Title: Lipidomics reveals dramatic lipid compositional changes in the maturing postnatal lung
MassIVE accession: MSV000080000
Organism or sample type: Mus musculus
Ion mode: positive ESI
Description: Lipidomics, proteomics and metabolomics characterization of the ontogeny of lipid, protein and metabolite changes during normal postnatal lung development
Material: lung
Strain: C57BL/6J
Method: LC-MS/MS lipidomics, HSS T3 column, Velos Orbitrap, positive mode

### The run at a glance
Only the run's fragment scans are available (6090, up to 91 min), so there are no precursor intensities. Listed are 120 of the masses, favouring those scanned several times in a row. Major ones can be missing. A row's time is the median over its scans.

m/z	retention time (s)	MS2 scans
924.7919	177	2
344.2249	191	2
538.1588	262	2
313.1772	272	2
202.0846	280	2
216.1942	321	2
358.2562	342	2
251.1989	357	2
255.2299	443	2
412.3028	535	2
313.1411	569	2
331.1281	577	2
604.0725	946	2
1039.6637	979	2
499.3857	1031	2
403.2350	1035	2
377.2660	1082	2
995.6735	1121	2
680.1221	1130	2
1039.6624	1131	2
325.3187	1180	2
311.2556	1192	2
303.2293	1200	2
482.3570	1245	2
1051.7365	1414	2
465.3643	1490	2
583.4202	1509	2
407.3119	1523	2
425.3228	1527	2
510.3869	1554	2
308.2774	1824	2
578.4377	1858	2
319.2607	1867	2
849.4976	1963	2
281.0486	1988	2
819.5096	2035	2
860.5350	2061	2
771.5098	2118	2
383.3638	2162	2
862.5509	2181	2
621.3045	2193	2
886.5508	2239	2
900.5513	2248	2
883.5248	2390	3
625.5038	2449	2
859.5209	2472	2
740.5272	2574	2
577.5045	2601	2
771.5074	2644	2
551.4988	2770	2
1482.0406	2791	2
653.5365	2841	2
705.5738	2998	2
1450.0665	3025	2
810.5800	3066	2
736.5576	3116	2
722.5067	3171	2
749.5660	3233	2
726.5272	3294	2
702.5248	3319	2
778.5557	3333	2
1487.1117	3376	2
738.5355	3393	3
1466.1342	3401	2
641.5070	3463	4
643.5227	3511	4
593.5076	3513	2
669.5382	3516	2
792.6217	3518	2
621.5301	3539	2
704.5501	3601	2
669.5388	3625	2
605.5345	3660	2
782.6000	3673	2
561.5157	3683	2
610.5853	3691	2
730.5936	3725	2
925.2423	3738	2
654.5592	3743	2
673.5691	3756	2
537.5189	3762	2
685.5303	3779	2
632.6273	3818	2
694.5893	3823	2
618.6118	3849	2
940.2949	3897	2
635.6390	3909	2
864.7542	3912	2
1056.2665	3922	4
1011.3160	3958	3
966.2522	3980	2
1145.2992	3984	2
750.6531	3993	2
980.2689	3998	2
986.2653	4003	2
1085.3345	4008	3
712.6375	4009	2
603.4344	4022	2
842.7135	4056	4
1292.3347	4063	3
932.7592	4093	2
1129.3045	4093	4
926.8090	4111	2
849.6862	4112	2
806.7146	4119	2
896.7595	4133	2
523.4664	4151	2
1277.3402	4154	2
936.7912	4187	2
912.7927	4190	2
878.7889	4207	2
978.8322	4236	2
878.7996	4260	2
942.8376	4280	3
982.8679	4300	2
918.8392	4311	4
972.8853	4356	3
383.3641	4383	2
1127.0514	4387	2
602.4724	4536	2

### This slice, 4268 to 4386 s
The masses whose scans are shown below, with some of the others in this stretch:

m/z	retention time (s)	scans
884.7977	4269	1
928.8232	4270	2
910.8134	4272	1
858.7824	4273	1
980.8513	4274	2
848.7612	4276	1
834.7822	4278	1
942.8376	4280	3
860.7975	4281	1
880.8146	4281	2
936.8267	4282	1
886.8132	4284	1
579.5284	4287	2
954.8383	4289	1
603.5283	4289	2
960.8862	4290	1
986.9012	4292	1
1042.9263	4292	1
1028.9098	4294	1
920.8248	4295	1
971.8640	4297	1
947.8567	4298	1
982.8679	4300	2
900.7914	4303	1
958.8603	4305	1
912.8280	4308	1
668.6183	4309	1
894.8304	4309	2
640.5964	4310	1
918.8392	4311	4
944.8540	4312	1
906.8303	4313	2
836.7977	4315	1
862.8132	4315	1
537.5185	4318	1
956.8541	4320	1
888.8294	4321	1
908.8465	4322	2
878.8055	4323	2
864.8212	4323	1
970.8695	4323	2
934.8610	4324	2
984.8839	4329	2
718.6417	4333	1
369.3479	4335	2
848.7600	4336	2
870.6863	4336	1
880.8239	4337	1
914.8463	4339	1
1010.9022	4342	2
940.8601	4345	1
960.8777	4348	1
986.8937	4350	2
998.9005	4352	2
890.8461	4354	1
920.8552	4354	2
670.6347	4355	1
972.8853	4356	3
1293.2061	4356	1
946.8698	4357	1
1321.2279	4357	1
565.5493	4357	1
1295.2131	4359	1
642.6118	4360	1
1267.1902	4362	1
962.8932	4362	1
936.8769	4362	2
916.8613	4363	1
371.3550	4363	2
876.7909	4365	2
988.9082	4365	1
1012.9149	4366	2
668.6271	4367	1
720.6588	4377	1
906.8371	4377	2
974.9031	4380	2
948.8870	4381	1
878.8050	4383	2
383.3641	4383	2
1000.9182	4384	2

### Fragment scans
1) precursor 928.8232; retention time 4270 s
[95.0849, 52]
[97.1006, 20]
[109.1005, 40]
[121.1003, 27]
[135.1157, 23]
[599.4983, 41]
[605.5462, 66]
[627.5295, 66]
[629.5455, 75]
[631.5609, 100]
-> Fragment formulas: 631.5609 C41H75O4+, 629.5455 C41H73O4+, 627.5295 C41H71O4+, 605.5462 C39H73O4+. triacylglycerol; TG 56:4; C59H106O6; [M+NH4]+. Only the total of carbons and double bonds is known.

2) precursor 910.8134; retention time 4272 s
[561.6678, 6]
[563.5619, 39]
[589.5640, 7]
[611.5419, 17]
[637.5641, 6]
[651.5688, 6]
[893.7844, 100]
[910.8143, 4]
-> Composition C59H108NO5+; not identified further. Another ion of the same compound would help confirm this.

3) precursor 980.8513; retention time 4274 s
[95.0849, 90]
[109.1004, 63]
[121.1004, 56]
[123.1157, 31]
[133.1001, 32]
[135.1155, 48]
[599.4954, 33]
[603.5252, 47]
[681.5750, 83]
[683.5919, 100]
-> Assigned ions: 683.5919 C45H79O4+, 681.5750 C45H77O4+, 109.1004 C8H13+, 95.0849 C7H11+. triacylglycerol; TG 60:6; C63H110O6; [M+NH4]+.

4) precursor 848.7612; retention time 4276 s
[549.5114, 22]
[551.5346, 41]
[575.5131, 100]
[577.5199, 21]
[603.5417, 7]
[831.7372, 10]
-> Assigned ions: 831.7372 C53H99O6+, 551.5346 C36H71O3+. Tentative composition C53H102NO6+.

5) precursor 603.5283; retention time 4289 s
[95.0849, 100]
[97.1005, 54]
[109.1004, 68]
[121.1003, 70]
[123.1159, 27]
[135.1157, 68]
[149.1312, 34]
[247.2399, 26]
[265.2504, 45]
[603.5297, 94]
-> Assigned ions: 121.1003 C9H13+, 95.0849 C7H11+. C39H71O4+; most likely C39H72O5 as [M+H-H2O]+. No structure assigned.

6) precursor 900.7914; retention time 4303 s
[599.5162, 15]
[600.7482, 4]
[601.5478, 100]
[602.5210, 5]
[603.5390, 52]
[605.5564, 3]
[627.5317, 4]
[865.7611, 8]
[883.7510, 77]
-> Tentative composition C55H107NNaO6+. Another ion of the same compound would help confirm this.

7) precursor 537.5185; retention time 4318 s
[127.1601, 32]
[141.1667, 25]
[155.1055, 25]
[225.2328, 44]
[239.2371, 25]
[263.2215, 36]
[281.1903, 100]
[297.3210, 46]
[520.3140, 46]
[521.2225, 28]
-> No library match. Formula: undetermined. Small ions: 155.1055 C9H15O2+.

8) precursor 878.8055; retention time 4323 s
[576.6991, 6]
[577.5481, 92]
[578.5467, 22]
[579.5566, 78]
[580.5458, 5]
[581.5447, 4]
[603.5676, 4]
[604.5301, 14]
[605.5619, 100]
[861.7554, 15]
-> Peaks explained: 581.5447 C37H73O4+, 578.5467 C37H72NO3+. Tentative composition C55H108NO6+.

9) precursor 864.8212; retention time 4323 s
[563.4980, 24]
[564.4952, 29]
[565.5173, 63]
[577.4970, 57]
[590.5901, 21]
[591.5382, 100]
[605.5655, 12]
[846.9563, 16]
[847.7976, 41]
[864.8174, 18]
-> Tentative composition C55H108NO5+. What was isolated is the M+2 isotope of that ion.

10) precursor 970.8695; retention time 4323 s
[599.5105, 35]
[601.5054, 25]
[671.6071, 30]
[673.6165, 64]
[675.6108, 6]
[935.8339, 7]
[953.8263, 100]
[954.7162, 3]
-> Tentative composition C62H116NO6+.

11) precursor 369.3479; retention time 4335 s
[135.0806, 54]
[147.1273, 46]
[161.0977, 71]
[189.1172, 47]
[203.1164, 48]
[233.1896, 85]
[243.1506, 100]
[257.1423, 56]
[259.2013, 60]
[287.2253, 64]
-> Composition C27H45+; not identified further. A better scan would help confirm this. Much of the strong signal is not assigned to this ion.

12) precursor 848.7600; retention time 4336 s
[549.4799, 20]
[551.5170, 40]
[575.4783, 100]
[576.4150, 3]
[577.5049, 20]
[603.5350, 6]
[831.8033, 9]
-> Composition C53H102NO6+; not identified further. A better scan would help confirm this. Much of the strong signal is not assigned to this ion.

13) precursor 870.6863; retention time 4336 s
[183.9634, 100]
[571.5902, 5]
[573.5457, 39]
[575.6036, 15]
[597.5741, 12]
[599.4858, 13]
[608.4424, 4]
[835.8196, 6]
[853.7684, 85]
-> A weak lead: PC 42:2, C50H97NO8P, [M]+.

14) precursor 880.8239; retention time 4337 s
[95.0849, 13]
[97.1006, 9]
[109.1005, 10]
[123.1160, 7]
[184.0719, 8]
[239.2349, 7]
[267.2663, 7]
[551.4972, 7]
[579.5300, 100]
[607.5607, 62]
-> Fragment formulas: 607.5607 C39H75O4+, 579.5300 C37H71O4+. triacylglycerol; TG 52:0; C55H106O6; [M+NH4]+.

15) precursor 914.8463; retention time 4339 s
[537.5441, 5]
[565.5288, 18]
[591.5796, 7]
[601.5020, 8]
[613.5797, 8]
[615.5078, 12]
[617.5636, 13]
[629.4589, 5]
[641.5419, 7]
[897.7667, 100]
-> Tentative composition C59H112NO5+. A better scan would help confirm this. Much of the strong signal is not assigned to this ion.

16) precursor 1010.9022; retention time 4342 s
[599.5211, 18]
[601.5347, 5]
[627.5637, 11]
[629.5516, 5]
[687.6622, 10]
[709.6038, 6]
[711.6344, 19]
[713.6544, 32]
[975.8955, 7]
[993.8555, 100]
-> Fragment formulas: 687.6622 C46H87O3+, 601.5347 C36H73O6+, 599.5211 C36H71O6+. Composition C65H120NO6+; not identified further. Much of the strong signal is not assigned to this ion.

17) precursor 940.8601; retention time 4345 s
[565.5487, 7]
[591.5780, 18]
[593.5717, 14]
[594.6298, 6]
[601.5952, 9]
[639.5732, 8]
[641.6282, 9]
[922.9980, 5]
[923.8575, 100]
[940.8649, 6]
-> Tentative composition C61H114NO5+.
Candidates for C61H113NO5 [M+H]+, with the chance of each:
- CCCCCC=CCCCCCCCC(=O)OCCCCCCCCCCCC=CCC=CCCCCCCCCCCCCCCCC(=O)NC(CO)C(O)C=CCCCCCCCCC (4%)
- CCCCCC=CCCCCCCCC(=O)OCCCCCCCCCCCC=CCC=CCCCCCCCCCC(=O)NC(CO)C(O)C=CCCCCCCCCCCCCCCC (4%)
- CCCCCCC=CCC=CCCCCCCCCCC(=O)OCCCCCCCCCCCC=CCCCCCCCC(=O)NC(CO)C(O)C=CCCCCCCCCCCCCCC (3%)
- CCCCCC=CCCCCCCCC(=O)OCCCCCCCCCCCC=CCC=CCCCCCCCCCCCC(=O)NC(CO)C(O)C=CCCCCCCCCCCCCC (3%)
- something else (86%)

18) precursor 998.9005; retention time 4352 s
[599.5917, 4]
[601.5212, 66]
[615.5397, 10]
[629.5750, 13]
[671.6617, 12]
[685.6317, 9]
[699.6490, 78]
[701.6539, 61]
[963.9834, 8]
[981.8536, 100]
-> Tentative composition C64H120NO6+.

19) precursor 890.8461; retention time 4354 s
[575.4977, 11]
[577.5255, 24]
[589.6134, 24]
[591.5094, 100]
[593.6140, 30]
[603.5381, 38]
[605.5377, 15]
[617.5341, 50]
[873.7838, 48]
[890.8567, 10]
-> Tentative composition C57H112NO5+. Much of the strong signal is not assigned to this ion.

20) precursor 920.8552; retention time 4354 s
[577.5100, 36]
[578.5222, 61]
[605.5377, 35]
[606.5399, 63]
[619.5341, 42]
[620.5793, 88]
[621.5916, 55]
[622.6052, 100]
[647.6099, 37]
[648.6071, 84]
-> Tentative composition C58H114NO6+.

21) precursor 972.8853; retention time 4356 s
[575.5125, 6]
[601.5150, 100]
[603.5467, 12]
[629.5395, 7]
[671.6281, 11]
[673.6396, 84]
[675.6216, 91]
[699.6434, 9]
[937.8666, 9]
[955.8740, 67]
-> Fragments: 699.6434 C43H87O6+, 675.6216 C44H83O4+, 671.6281 C45H83O3+, 601.5150 C39H69O4+. Tentative composition C62H118NO6+.

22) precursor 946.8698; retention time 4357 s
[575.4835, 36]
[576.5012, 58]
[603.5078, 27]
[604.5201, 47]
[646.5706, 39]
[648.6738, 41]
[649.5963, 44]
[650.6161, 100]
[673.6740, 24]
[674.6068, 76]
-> Tentative composition C60H116NO6+.

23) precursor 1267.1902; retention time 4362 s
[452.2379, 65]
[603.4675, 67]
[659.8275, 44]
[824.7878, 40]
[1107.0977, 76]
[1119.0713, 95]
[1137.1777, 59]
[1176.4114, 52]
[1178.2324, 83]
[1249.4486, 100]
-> Tentative composition C86H156NO4+. Another ion of the same compound would help confirm this.

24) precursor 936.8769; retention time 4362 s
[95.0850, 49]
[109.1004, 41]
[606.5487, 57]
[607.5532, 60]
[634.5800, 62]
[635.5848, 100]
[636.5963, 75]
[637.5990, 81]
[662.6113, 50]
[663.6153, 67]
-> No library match. Formula: undetermined. Small ions: 109.1004 C8H13+, 95.0850 C7H11+.

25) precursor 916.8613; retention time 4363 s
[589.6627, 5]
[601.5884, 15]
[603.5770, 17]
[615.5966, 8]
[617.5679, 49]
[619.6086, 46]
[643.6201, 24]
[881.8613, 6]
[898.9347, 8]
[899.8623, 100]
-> Assigned product ions: 643.6201 C40H83O5+, 601.5884 C41H77O2+. Tentative composition C59H114NO5+.

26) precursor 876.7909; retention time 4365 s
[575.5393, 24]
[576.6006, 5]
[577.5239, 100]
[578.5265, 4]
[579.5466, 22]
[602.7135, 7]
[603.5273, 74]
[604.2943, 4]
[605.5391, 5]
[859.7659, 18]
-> Tentative composition C55H106NO6+. A better scan would help confirm this.

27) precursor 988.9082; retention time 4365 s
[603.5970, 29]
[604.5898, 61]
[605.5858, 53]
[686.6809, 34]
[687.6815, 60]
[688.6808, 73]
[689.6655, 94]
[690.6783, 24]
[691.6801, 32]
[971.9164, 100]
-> Tentative composition C63H120NO6+. What was isolated is the M+2 isotope of that ion.

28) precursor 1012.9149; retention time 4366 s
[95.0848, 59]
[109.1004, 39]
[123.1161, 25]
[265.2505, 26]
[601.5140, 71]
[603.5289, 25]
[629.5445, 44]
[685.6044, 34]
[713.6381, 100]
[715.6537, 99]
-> Fragment formulas: 715.6537 C47H87O4+, 713.6381 C47H85O4+, 601.5140 C39H69O4+. Level 3: TG 62:4 | C65H118O6 | [M+NH4]+. Only the total of carbons and double bonds is known.

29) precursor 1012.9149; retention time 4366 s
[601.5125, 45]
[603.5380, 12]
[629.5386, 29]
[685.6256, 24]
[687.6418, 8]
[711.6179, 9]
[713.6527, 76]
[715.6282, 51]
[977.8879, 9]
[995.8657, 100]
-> Tentative composition C65H122NO6+.

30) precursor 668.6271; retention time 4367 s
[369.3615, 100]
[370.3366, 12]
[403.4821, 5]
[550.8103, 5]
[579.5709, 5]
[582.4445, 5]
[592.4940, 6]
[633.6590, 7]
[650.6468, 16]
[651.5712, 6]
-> Tentative composition C45H82NO2+. A better scan would help confirm this.

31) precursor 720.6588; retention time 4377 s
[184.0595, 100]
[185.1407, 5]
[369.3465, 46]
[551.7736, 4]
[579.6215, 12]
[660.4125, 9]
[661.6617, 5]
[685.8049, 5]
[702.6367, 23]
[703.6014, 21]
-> Tentative composition C49H86NO2+. Much of the strong signal is not assigned to this ion.

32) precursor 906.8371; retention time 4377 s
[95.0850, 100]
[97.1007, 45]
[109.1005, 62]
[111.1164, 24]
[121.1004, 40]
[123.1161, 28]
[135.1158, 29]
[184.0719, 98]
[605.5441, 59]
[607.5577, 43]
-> Fragments: 605.5441 C39H73O4+, 135.1158 C10H15+, 121.1004 C9H13+, 109.1005 C8H13+, 97.1007 C7H13+, 95.0850 C7H11+. [M+NH4]+ of TG 54:1, C57H108O6 (rule-based lipid annotation).

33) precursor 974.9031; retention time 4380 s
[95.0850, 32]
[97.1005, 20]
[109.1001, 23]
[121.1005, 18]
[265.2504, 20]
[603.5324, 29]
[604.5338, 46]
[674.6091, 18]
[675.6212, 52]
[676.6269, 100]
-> triacylglycerol; TG 59:2; C62H116O6; [M+NH4]+. Only the total of carbons and double bonds is known.

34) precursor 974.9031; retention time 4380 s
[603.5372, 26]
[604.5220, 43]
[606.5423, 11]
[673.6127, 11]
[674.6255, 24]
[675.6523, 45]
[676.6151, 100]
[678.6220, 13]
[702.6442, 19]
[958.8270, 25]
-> Tentative composition C62H120NO6+. Much of the strong signal is not assigned to this ion.

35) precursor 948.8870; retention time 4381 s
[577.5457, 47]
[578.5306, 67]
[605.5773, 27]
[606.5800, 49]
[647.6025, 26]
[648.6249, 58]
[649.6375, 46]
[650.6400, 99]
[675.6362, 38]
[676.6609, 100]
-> Fragment formulas: 650.6400 C42H84NO3+, 648.6249 C42H82NO3+, 606.5800 C39H76NO3+. Composition C60H118NO6+; not identified further.

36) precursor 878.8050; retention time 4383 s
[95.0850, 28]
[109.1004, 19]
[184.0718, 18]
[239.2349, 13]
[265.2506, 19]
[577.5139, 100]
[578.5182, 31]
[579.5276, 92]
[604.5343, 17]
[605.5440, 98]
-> Fragments: 605.5440 C39H73O4+, 577.5139 C37H69O4+. Level 3: TG 52:1 | C55H104O6 | [M+NH4]+.

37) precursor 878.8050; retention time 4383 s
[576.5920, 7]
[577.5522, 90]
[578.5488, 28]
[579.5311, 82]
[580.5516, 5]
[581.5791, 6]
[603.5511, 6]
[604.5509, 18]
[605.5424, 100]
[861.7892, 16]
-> Assigned ions: 603.5511 C36H75O6+, 579.5311 C37H71O4+, 578.5488 C37H72NO3+, 577.5522 C38H73O3+. Tentative composition C55H108NO6+.

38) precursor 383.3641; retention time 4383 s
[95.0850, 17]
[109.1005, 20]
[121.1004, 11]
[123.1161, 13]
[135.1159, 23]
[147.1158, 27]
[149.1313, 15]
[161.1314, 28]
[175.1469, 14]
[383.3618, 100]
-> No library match. Tentative formulas, best first: C28H47+, score 0.87. Under C28H47+: peaks explained: 161.1314 C12H17+, 149.1313 C11H17+, 147.1158 C11H15+, 135.1159 C10H15+, 109.1005 C8H13+, 95.0850 C7H11+.

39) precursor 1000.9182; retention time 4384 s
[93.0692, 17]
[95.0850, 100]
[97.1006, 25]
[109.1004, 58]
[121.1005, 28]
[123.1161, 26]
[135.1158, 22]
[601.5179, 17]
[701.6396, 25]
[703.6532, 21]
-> Fragments: 701.6396 C46H85O4+, 123.1161 C9H15+, 121.1005 C9H13+, 109.1004 C8H13+, 97.1006 C7H13+, 95.0850 C7H11+. triacylglycerol; TG 61:3; C64H118O6; [M+NH4]+. Only the total of carbons and double bonds is known.

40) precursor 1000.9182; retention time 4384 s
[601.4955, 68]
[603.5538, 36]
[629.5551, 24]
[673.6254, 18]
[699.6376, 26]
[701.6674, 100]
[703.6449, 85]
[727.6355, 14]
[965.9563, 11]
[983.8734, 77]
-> Tentative composition C64H122NO6+.

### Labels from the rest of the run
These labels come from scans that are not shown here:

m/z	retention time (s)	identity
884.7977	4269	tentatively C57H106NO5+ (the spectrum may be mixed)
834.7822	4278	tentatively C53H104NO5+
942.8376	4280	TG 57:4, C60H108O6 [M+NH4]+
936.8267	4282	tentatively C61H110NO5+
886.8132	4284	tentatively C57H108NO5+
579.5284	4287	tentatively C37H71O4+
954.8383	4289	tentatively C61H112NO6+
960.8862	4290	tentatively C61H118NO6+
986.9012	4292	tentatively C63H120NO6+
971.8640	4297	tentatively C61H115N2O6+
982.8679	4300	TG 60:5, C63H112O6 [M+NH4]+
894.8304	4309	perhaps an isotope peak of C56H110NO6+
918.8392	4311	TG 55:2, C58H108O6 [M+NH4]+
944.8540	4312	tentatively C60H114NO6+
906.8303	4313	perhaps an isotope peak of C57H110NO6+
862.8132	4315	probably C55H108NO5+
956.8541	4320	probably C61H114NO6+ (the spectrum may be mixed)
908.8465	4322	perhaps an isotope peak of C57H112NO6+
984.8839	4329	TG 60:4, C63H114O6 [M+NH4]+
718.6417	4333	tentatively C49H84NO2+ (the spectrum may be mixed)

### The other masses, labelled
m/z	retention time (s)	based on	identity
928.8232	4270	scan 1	TG 56:4, C59H106O6 [M+NH4]+
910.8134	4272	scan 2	probably C59H108NO5+
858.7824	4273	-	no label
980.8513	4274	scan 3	TG 60:6, C63H110O6 [M+NH4]+
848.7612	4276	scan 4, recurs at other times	tentatively C53H102NO6+ (perhaps background, or a peak's tail)
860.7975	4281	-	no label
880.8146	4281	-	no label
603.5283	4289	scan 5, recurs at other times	probably C39H72O5 [M+H-H2O]+ (perhaps background, or a peak's tail)
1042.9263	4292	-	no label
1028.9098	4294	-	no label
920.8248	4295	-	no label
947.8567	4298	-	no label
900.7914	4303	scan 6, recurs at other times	tentatively C55H107NNaO6+ (perhaps background, or a peak's tail)
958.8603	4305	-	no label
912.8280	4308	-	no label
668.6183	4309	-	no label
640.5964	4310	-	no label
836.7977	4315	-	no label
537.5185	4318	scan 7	no label
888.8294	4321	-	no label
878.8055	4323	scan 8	tentatively C55H108NO6+
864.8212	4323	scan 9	perhaps an isotope peak of C55H108NO5+
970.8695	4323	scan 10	tentatively C62H116NO6+
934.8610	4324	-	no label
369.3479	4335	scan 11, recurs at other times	probably C27H45+ (the spectrum may be mixed) (perhaps background, or a peak's tail)
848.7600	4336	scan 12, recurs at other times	probably C53H102NO6+ (the spectrum may be mixed) (perhaps background, or a peak's tail)
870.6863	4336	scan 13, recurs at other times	tentatively PC 42:2, C50H97NO8P [M]+ (perhaps background, or a peak's tail)
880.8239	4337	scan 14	TG 52:0, C55H106O6 [M+NH4]+
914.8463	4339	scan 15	tentatively C59H112NO5+ (the spectrum may be mixed)
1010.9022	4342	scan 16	probably C65H120NO6+ (the spectrum may be mixed)
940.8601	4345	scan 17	tentatively C61H114NO5+
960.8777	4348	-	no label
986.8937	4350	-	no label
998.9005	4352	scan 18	tentatively C64H120NO6+
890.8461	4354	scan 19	tentatively C57H112NO5+ (the spectrum may be mixed)
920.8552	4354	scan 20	tentatively C58H114NO6+
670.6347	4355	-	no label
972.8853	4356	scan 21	tentatively C62H118NO6+
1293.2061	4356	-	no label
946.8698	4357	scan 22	tentatively C60H116NO6+
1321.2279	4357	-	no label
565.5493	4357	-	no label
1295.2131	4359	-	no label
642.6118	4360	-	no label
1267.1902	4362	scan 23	tentatively C86H156NO4+
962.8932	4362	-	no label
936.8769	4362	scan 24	no label
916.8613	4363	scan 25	tentatively C59H114NO5+
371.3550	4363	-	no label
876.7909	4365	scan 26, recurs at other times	tentatively C55H106NO6+ (perhaps background, or a peak's tail)
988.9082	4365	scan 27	perhaps an isotope peak of C63H120NO6+
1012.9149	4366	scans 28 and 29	TG 62:4, C65H118O6 [M+NH4]+
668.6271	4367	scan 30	tentatively C45H82NO2+
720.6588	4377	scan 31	tentatively C49H86NO2+ (the spectrum may be mixed)
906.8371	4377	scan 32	TG 54:1, C57H108O6 [M+NH4]+
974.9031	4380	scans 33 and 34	TG 59:2, C62H116O6 [M+NH4]+
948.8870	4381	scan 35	probably C60H118NO6+
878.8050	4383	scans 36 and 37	TG 52:1, C55H104O6 [M+NH4]+
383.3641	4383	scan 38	no label
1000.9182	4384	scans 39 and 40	TG 61:3, C64H118O6 [M+NH4]+